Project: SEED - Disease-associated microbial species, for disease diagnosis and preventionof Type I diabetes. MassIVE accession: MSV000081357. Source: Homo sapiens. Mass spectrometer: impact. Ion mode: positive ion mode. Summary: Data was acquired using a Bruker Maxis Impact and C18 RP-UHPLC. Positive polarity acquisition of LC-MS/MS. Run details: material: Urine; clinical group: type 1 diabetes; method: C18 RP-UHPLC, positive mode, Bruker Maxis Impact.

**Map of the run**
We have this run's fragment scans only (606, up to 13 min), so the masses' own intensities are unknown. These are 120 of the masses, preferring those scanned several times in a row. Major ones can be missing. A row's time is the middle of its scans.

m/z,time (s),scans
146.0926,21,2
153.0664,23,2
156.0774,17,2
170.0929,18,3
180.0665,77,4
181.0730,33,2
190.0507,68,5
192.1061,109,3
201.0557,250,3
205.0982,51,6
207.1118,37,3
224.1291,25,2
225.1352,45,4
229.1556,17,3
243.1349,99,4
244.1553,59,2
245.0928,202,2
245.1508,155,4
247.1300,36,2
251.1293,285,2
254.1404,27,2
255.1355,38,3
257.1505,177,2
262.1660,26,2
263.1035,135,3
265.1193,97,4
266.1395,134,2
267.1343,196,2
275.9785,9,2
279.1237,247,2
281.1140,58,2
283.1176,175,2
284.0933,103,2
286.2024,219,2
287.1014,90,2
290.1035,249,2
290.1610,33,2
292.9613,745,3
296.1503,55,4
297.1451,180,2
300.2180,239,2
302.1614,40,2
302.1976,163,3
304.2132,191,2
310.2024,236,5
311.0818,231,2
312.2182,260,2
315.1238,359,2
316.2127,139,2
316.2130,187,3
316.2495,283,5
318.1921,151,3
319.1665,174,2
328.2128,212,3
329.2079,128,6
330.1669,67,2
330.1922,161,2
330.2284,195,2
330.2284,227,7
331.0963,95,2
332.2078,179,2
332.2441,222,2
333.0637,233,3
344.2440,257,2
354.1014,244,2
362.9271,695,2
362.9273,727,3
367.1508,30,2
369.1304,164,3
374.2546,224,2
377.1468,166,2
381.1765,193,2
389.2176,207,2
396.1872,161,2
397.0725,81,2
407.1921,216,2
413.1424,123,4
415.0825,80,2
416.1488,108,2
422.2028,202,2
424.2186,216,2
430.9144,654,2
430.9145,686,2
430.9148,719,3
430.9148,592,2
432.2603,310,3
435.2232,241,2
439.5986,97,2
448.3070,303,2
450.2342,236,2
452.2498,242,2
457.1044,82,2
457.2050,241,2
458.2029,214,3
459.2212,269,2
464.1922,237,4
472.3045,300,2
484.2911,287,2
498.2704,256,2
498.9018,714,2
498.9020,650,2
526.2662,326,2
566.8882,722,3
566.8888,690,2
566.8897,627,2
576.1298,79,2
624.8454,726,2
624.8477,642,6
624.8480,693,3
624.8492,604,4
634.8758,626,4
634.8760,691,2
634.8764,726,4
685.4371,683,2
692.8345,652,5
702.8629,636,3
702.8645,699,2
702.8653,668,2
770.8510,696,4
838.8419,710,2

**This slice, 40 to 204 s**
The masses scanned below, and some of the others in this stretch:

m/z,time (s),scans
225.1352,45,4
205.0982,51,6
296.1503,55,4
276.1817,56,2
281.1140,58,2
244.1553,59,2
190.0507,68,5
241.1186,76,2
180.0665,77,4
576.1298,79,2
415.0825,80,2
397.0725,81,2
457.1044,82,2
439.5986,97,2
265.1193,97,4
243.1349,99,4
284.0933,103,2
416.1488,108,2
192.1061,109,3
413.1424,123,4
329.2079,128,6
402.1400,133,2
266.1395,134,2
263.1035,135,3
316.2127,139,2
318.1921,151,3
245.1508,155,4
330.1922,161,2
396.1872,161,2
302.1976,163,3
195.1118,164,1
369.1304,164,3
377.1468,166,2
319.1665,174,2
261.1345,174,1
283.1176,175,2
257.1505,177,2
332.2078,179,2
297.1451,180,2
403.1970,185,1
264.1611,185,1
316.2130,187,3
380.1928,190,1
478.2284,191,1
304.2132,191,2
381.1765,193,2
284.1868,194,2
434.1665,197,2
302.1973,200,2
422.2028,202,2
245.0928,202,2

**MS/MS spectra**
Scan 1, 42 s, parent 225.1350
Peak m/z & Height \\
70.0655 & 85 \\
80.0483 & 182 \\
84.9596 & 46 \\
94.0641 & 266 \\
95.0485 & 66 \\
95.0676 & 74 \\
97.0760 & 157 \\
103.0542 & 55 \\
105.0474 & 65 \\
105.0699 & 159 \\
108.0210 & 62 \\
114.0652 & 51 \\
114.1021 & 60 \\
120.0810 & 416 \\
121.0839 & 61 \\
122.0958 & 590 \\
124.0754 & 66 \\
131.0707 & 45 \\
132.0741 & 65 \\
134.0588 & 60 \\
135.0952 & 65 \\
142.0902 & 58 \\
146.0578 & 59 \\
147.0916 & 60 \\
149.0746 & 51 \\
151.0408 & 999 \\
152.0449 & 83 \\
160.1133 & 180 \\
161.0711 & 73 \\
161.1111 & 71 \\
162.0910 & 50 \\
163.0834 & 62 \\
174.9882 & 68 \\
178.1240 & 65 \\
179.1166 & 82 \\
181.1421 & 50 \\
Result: Tentative composition C10H17N4O2+. This spectrum alone may not be enough to confirm it.

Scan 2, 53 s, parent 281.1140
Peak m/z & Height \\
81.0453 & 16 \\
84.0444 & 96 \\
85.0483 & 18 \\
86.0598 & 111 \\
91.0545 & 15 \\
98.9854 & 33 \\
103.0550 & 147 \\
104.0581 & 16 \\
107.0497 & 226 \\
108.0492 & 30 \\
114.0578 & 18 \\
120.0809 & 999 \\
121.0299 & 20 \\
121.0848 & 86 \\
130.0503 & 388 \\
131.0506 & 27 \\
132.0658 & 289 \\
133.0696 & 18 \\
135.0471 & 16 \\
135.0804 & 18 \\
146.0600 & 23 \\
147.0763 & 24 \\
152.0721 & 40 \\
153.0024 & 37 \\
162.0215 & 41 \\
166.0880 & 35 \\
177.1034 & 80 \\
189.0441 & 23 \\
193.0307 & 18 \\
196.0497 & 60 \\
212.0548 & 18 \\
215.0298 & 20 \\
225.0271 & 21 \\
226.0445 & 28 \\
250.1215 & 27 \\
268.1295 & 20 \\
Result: C13H17N2O5+; most likely C13H16N2O5 as [M+H]+. No structure assigned.
Candidates for C13H16N2O5 [M+H]+, with the chance of each:
- 3-hydroxyphenylacetoylglutamine, NC(=O)CCC(NC(=O)Cc1cccc(O)c1)C(=O)O, p=7%
- NC(=O)CCC(NC(=O)Cc1ccc(O)cc1)C(=O)O (in silico), p=4%
- something else, p=89%
Peak formulas, by exact mass:
- 84.0444 C4H6NO+ (loss of C9H11NO4)
- 86.0598 C4H8NO+ (loss of C9H9NO4)
- 103.0550 C8H7+ (loss of C5H10N2O5)
- 107.0497 C7H7O+ (loss of C6H10N2O4)
- 120.0809 C8H10N+ (loss of C5H7NO5)
- 130.0503 C5H8NO3+ (loss of C8H9NO2)
- 132.0658 C5H10NO3+ (loss of C8H7NO2)

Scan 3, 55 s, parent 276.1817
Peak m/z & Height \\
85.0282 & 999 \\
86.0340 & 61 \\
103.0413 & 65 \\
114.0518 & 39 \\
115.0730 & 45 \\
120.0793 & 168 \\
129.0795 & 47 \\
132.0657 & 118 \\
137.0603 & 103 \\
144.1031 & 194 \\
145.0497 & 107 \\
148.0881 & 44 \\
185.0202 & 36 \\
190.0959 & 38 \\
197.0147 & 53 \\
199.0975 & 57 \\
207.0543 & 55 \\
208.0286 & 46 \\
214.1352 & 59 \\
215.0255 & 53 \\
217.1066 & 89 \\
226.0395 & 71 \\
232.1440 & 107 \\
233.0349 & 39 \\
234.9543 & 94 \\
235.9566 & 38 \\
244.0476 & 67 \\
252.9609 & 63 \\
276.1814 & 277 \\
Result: acylcarnitine; CAR 6:0;O; C13H25NO5; [M+H]+.
Peak formulas, by exact mass:
- 85.0282 C4H5O2+ (loss of C9H21NO3)
- 132.0657 C5H10NO3+ (loss of C8H16O2)
- 137.0603 C8H9O2+
- 145.0497 C6H9O4+ (loss of C7H17NO)
- 199.0975 C10H15O4+
- 217.1066 C10H17O5+ (loss of C3H9N)
- 276.1814 C13H26NO5+ precursor

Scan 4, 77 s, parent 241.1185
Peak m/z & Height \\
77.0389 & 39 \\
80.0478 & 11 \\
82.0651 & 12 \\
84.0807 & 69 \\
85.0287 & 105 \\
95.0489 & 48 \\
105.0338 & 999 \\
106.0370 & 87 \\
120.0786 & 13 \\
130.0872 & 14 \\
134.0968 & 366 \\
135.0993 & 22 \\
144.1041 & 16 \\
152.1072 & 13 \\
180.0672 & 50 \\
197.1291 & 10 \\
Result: Tentative composition C11H17N2O4+.
Peak formulas, by exact mass:
- 84.0807 C5H10N+ (loss of C6H7NO4)
- 85.0287 C4H5O2+ (loss of C7H12N2O2)
- 95.0489 C6H7O+ (loss of C5H10N2O3)
- 105.0338 C7H5O+ (loss of C4H12N2O3)
- 134.0968 C9H12N+ (loss of C2H5NO4)

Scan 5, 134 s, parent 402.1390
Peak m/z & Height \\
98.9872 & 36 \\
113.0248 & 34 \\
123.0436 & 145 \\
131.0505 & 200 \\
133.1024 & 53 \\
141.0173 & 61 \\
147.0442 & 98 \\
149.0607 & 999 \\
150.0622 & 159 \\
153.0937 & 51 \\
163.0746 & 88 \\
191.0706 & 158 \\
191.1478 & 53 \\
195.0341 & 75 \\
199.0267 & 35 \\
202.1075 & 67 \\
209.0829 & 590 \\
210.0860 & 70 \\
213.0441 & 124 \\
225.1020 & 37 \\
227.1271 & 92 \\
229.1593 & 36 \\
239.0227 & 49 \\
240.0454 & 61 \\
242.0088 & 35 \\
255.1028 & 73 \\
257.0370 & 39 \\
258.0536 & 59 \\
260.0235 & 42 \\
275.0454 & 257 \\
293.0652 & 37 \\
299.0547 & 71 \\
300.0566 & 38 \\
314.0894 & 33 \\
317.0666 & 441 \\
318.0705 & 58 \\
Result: Ion formula C17H24NO10+; adduct and structure open.
Peak formulas, by exact mass:
- 123.0436 C7H7O2+
- 147.0442 C9H7O2+
- 149.0607 C9H9O2+
- 163.0746 C10H11O2+
- 191.0706 C11H11O3+
- 202.1075 C9H16NO4+
- 209.0829 C14H11NO+•
- 227.1271 C12H19O4+ (loss of C5H5NO6)
- 255.1028 C16H15O3+
- 299.0547 C16H11O6+
- 317.0666 C16H13O7+

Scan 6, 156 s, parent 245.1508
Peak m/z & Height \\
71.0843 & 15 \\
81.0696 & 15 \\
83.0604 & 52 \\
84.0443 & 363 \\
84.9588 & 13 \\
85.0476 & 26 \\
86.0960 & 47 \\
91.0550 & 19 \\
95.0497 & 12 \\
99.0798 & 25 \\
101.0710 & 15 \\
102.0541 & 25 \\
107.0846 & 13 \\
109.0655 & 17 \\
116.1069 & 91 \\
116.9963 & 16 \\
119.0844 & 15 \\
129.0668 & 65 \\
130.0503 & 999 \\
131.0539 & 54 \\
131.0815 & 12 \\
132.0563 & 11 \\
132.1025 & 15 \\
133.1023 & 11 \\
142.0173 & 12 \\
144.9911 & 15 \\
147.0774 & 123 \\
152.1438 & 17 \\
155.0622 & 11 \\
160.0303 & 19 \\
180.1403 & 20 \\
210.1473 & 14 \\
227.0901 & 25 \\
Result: Level 2: C11H20N2O4 | [M+H]+ | CCCCCC(=O)NC(CCC(N)=O)C(=O)O.
Peak formulas, by exact mass:
- 83.0604 C4H7N2+ (loss of C7H14O4)
- 84.0443 C4H6NO+ (loss of C7H15NO3)
- 99.0798 C6H11O+ (piece *C(=O)CCCCC)
- 101.0710 C4H9N2O+ (loss of C7H12O3)
- 102.0541 C4H8NO2+ (loss of C7H13NO2)
- 116.1069 C6H14NO+ (piece *NC(=O)CCCCC)
- 129.0668 C5H9N2O2+ (loss of C6H12O2)
- 130.0503 C5H8NO3+ (piece *C(CCC(N)=O)C(=O)O)
- 147.0774 C5H11N2O3+ (piece *NC(CCC(N)=O)C(=O)O)

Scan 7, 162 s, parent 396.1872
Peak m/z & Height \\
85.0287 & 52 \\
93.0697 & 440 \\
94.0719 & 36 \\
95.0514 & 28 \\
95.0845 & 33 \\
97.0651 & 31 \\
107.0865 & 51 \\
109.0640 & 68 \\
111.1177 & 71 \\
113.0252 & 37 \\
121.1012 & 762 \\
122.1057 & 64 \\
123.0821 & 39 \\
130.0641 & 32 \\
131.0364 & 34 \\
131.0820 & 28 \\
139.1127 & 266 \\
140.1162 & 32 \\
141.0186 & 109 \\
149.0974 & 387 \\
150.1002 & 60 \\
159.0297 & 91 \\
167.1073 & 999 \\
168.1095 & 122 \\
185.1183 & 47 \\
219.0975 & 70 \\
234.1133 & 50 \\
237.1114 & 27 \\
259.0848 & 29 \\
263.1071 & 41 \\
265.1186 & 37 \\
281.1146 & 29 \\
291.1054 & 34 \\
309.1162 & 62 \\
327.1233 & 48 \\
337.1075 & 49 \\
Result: C16H30NO10+; most likely C16H26O10 as [M+NH4]+. No structure assigned.
Peak formulas, by exact mass:
- 85.0287 C4H5O2+
- 93.0697 C7H9+
- 107.0865 C8H11+
- 109.0640 C7H9O+
- 111.1177 C8H15+
- 121.1012 C9H13+
- 139.1127 C9H15O+
- 141.0186 C6H5O4+
- 159.0297 C6H7O5+
- 167.1073 C10H15O2+
- 185.1183 C10H17O3+
- 234.1133 C13H16NO3+

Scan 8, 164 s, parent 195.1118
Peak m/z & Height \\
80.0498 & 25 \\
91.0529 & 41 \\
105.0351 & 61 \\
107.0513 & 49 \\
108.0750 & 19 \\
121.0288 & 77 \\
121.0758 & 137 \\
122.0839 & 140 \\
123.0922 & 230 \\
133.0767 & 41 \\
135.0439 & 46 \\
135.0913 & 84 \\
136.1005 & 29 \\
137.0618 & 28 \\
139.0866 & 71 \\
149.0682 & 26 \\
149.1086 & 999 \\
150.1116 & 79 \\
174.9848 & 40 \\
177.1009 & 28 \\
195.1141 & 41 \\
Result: C10H15N2O2+; most likely C10H14N2O2 as [M+H]+. No structure assigned.

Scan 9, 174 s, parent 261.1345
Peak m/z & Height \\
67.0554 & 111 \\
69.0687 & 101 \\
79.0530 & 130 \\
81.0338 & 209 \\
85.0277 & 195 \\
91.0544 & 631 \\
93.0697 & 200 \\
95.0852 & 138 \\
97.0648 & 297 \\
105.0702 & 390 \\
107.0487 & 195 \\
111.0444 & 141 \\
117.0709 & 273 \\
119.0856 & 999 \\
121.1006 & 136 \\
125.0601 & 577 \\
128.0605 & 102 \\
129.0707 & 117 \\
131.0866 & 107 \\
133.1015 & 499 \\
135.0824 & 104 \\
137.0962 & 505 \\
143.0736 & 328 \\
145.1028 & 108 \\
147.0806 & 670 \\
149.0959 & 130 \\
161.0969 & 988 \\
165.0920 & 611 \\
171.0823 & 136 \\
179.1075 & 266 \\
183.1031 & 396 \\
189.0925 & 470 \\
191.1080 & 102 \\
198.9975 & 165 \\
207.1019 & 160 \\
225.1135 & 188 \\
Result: C12H21O6+; most likely C12H20O6 as [M+H]+. No structure assigned.
Peak formulas, by exact mass:
- 81.0338 C5H5O+ (loss of C7H16O5)
- 85.0277 C4H5O2+ (loss of C8H16O4)
- 91.0544 C7H7+
- 93.0697 C7H9+ (loss of C5H12O6)
- 95.0852 C7H11+ (loss of C5H10O6)
- 97.0648 C6H9O+ (loss of C6H12O5)
- 105.0702 C8H9+
- 107.0487 C7H7O+
- 111.0444 C6H7O2+ (loss of C6H14O4)
- 117.0709 C9H9+
- 119.0856 C9H11+
- 121.1006 C9H13+ (loss of C3H8O6)
- 125.0601 C7H9O2+ (loss of C5H12O4)
- 129.0707 C10H9+
- 131.0866 C10H11+
- 133.1015 C10H13+
- 137.0962 C9H13O+ (loss of C3H8O5)
- 147.0806 C10H11O+
- 149.0959 C10H13O+
- 161.0969 C11H13O+
- 165.0920 C10H13O2+
- 179.1075 C11H15O2+
- 207.1019 C12H15O3+ (loss of 3 H2O)
- 225.1135 C12H17O4+ (loss of 2 H2O)

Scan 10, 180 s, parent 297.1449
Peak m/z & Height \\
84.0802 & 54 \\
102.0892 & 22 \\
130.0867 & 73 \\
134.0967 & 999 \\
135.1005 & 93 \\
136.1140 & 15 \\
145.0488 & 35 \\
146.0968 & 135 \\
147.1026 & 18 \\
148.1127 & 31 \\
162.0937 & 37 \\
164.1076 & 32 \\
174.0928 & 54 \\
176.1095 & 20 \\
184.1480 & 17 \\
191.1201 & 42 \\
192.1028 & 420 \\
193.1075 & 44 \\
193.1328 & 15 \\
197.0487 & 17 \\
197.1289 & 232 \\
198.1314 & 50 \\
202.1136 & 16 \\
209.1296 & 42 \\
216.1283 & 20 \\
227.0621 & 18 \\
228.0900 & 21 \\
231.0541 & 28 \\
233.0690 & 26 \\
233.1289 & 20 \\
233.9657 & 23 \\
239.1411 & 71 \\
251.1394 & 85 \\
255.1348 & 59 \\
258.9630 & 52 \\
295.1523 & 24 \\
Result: C14H21N2O5+; most likely C14H20N2O5 as [M+H]+. No structure assigned.
Candidates for C14H20N2O5 [M+H]+, with the chance of each:
- CC(=O)NC(CCCCn1cccc1C(=O)CO)C(=O)O (in silico), p=11%
- CC(=O)NC(CCCCn1c(C=O)ccc1CO)C(=O)O (in silico), p=3%
- something else, p=86%
Peak formulas, by exact mass:
- 84.0802 C5H10N+
- 130.0867 C6H12NO2+ (loss of C8H9NO3)
- 134.0967 C9H12N+ (loss of C5H9NO5)
- 146.0968 C10H12N+ (loss of C4H9NO5)
- 192.1028 C11H14NO2+ (loss of C3H7NO3)
- 197.1289 C10H17N2O2+ (loss of C4H4O3)
- 209.1296 C11H17N2O2+ (loss of C3H4O3)
- 251.1394 C13H19N2O3+ (loss of CH2O2)
- 255.1348 C12H19N2O4+ (loss of C2H2O)

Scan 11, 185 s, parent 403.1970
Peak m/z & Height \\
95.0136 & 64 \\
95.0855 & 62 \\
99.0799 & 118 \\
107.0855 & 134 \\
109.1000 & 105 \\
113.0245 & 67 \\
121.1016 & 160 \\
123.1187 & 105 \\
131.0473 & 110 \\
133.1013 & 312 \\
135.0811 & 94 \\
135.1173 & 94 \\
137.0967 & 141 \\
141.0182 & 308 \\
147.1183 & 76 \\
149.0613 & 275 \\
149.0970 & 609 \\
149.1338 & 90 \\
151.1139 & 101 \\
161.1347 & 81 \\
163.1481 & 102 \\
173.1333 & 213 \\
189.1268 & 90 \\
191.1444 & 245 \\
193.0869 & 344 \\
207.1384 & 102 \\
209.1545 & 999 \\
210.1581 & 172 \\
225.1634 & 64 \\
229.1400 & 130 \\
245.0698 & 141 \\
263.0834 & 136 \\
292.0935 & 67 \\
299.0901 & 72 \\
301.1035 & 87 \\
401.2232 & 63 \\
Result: C19H31O9+; most likely C19H30O9 as [M+H]+. No structure assigned.
Peak formulas, by exact mass:
- 95.0136 C5H3O2+
- 95.0855 C7H11+
- 99.0799 C6H11O+
- 107.0855 C8H11+
- 121.1016 C9H13+
- 133.1013 C10H13+
- 135.0811 C9H11O+
- 135.1173 C10H15+
- 137.0967 C9H13O+
- 141.0182 C6H5O4+
- 149.0970 C10H13O+
- 163.1481 C12H19+
- 173.1333 C13H17+
- 189.1268 C13H17O+
- 193.0869 C11H13O3+
- 207.1384 C13H19O2+ (loss of C6H12O7)
- 209.1545 C13H21O2+ (loss of C6H10O7)
- 225.1634 C17H21+

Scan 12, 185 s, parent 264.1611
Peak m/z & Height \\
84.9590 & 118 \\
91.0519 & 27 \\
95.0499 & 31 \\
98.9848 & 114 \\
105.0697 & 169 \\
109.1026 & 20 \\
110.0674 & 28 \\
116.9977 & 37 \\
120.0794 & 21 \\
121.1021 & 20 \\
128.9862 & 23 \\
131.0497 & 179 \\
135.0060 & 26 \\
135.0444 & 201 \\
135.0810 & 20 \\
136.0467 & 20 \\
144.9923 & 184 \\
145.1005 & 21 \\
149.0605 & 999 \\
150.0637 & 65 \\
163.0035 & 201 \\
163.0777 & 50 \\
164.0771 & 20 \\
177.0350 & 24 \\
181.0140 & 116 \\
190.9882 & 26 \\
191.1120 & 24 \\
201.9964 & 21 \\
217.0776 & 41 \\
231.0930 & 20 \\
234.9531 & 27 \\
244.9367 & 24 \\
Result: Ion formula C15H22NO3+; adduct and structure open.
Peak formulas, by exact mass:
- 105.0697 C8H9+ (loss of C7H13NO3)
- 131.0497 C9H7O+ (loss of C6H15NO2)
- 135.0444 C8H7O2+ (loss of C7H15NO)
- 149.0605 C9H9O2+ (loss of C6H13NO)

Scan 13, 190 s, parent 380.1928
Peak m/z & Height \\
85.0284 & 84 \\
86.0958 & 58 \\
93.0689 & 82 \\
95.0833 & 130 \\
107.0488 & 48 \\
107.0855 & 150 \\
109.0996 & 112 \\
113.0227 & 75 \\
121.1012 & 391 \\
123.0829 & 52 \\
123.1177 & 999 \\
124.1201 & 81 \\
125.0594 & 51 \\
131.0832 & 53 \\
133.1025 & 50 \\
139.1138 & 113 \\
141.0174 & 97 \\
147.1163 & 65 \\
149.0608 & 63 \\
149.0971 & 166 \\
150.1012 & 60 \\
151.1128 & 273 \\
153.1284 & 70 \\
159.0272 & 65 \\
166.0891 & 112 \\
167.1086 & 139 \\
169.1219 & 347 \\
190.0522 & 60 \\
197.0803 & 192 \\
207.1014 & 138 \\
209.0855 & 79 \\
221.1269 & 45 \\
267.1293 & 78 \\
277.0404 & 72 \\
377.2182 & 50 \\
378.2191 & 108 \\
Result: C16H30NO9+; most likely C16H26O9 as [M+NH4]+. No structure assigned.
Peak formulas, by exact mass:
- 85.0284 C4H5O2+
- 107.0488 C7H7O+
- 107.0855 C8H11+
- 113.0227 C5H5O3+
- 121.1012 C9H13+
- 123.1177 C9H15+
- 125.0594 C7H9O2+
- 141.0174 C6H5O4+
- 147.1163 C11H15+
- 149.0608 C9H9O2+
- 149.0971 C10H13O+
- 151.1128 C10H15O+
- 153.1284 C10H17O+
- 169.1219 C10H17O2+
- 197.0803 C10H13O4+
- 207.1014 C12H15O3+

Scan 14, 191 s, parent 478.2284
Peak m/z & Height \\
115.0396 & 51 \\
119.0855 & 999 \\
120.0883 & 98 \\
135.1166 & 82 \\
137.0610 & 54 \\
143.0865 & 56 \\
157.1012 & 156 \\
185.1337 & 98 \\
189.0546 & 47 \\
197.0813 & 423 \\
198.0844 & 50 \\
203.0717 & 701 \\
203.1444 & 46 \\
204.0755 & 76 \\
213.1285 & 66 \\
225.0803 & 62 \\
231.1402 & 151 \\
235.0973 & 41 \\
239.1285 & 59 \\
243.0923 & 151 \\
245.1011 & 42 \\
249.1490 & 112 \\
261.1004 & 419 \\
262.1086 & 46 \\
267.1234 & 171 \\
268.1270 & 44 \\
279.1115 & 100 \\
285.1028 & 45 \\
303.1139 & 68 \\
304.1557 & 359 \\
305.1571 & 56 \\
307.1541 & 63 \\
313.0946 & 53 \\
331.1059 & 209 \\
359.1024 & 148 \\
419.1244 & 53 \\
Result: Fragments with one fitting formula: 157.1012 C12H13+, 135.1166 C10H15+, 119.0855 C9H11+, 115.0396 C5H7O3+. No formula scored well. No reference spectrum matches.

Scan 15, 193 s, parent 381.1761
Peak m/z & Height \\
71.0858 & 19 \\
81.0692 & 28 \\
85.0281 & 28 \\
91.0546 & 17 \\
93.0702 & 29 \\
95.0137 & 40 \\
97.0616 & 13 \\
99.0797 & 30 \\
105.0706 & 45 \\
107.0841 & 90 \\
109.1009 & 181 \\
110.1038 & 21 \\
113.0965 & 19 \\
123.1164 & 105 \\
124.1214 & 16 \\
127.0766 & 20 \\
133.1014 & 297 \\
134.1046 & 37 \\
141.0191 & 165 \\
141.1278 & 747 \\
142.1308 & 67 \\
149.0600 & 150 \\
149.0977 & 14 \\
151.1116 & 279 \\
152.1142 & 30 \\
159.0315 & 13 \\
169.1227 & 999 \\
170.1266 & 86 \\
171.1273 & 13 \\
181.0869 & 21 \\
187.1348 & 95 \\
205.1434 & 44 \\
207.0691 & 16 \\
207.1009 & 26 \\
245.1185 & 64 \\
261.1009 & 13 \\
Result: C16H29O10+; most likely C16H28O10 as [M+H]+. No structure assigned.
Peak formulas, by exact mass:
- 105.0706 C8H9+
- 109.1009 C8H13+
- 123.1164 C9H15+
- 133.1014 C10H13+
- 141.0191 C6H5O4+
- 141.1278 C9H17O+
- 149.0600 C9H9O2+
- 151.1116 C10H15O+
- 169.1227 C10H17O2+
- 205.1434 C10H21O4+ (loss of C6H8O6)
- 245.1185 C15H17O3+

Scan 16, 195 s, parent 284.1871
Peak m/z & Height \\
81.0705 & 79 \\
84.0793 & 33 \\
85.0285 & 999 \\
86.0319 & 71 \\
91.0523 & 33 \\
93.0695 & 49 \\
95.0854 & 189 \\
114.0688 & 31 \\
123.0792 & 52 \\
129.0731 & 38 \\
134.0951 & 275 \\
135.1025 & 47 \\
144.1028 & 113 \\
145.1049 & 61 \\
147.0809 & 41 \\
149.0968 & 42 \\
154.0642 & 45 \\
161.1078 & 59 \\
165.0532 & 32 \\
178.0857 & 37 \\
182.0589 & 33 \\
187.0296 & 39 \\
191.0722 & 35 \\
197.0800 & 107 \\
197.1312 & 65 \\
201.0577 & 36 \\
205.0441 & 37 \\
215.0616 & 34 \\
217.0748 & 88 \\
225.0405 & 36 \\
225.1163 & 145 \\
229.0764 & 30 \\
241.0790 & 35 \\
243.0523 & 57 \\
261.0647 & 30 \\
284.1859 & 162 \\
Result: Ion formula C15H26NO4+; adduct and structure open. Class: Fatty Acyls.
Peak formulas, by exact mass:
- 81.0705 C6H9+
- 85.0285 C4H5O2+ (loss of C11H21NO2)
- 93.0695 C7H9+ (loss of C8H17NO4)
- 95.0854 C7H11+ (loss of C8H15NO4)
- 135.1025 C6H15O3+ (loss of C9H11NO)
- 144.1028 C7H14NO2+ (loss of C8H12O2)
- 147.0809 C10H11O+
- 149.0968 C10H13O+ (loss of C5H13NO3)
- 197.0800 C10H13O4+ (loss of C5H13N)
- 284.1859 C15H26NO4+ precursor

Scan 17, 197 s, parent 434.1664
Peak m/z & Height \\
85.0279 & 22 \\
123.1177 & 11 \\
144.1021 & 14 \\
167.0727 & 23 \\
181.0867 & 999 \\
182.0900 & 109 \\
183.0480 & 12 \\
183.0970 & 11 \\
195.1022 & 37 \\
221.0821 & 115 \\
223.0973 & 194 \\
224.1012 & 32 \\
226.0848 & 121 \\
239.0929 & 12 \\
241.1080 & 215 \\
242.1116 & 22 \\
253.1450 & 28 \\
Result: C18H28NO11+; most likely C18H24O11 as [M+NH4]+. No structure assigned.
Peak formulas, by exact mass:
- 181.0867 C10H13O3+
- 221.0821 C12H13O4+
- 223.0973 C12H15O4+
- 226.0848 C11H14O5+•
- 241.1080 C12H17O5+ (loss of C6H11NO6)

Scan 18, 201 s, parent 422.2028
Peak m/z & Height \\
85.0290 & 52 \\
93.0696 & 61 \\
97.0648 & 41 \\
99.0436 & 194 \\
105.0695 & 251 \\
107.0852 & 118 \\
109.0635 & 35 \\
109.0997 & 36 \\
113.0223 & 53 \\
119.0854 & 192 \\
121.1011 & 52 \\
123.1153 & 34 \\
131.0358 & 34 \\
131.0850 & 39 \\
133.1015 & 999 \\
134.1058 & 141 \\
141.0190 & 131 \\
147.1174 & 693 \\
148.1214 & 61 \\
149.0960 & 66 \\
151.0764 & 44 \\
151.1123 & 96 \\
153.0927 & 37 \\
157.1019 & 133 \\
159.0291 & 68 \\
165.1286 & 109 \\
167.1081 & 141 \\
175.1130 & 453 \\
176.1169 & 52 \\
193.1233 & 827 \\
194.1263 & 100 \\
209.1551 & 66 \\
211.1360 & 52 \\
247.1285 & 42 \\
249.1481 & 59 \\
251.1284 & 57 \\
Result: C18H32NO10+; most likely C18H28O10 as [M+NH4]+. No structure assigned.
Peak formulas, by exact mass:
- 85.0290 C4H5O2+
- 93.0696 C7H9+
- 97.0648 C6H9O+
- 99.0436 C5H7O2+
- 105.0695 C8H9+
- 107.0852 C8H11+
- 119.0854 C9H11+
- 121.1011 C9H13+
- 133.1015 C10H13+
- 141.0190 C6H5O4+
- 147.1174 C11H15+
- 149.0960 C10H13O+
- 151.0764 C9H11O2+
- 151.1123 C10H15O+
- 157.1019 C12H13+
- 159.0291 C6H7O5+
- 193.1233 C12H17O2+
- 249.1481 C15H21O3+

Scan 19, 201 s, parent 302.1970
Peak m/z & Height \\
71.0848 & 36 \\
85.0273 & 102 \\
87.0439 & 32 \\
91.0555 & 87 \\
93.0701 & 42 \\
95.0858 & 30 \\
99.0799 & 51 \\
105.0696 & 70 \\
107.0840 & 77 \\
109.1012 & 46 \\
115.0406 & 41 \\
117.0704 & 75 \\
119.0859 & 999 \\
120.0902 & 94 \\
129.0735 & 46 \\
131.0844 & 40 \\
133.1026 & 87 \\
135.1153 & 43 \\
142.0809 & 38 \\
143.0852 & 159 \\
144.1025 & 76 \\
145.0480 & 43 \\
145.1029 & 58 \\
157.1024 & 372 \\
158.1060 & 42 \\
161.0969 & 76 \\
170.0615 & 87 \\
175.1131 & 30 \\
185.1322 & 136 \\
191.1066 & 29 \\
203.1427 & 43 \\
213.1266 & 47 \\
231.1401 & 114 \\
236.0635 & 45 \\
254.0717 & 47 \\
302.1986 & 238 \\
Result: Tentative composition C15H28NO5+.
Peak formulas, by exact mass:
- 93.0701 C7H9+
- 99.0799 C6H11O+
- 105.0696 C8H9+
- 109.1012 C8H13+ (loss of C7H15NO5)
- 117.0704 C9H9+
- 119.0859 C9H11+
- 143.0852 C11H11+
- 144.1025 C7H14NO2+ (loss of C8H14O3)
- 161.0969 C11H13O+
- 185.1322 C14H17+
- 203.1427 C14H19O+
- 213.1266 C15H17O+
- 302.1986 C15H28NO5+ precursor

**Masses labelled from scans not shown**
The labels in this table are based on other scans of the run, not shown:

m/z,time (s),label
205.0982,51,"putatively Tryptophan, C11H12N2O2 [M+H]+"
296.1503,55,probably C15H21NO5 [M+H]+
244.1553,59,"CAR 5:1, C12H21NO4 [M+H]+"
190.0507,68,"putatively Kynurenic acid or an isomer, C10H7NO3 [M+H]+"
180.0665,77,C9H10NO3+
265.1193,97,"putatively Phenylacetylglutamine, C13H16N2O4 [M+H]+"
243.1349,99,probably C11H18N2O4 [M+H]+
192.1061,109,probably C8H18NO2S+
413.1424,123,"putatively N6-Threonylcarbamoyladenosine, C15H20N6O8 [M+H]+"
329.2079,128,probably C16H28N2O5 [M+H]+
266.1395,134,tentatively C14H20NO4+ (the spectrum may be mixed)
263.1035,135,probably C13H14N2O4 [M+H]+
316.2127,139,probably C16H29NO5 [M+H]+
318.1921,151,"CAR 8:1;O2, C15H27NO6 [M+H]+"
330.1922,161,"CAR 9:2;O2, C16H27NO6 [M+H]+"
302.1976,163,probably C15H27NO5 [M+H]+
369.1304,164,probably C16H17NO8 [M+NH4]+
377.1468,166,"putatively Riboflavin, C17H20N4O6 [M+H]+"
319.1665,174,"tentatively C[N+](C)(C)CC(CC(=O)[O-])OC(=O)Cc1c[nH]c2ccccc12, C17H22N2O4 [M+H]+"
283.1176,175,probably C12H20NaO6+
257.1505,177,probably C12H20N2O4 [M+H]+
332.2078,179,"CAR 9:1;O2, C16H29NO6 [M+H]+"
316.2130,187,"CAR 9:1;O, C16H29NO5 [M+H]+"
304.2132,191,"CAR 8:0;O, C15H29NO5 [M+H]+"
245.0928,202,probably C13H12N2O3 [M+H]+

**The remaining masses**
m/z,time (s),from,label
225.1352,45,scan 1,tentatively C10H17N4O2+
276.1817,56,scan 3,"CAR 6:0;O, C13H25NO5 [M+H]+"
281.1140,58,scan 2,probably C13H16N2O5 [M+H]+
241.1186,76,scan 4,tentatively C11H17N2O4+
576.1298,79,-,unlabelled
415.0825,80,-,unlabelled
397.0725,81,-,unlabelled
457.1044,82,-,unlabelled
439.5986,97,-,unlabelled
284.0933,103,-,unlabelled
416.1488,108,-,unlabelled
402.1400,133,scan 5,C17H24NO10+
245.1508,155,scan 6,"putatively CCCCCC(=O)NC(CCC(N)=O)C(=O)O, C11H20N2O4 [M+H]+"
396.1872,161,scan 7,probably C16H26O10 [M+NH4]+
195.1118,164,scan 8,probably C10H14N2O2 [M+H]+
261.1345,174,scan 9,probably C12H20O6 [M+H]+
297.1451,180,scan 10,probably C14H20N2O5 [M+H]+
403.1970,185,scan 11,probably C19H30O9 [M+H]+
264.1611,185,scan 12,C15H22NO3+
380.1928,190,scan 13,probably C16H26O9 [M+NH4]+
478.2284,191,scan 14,unlabelled
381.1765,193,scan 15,probably C16H28O10 [M+H]+
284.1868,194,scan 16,C15H26NO4+
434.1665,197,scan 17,probably C18H24O11 [M+NH4]+
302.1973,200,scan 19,tentatively C15H28NO5+
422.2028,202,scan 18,probably C18H28O10 [M+NH4]+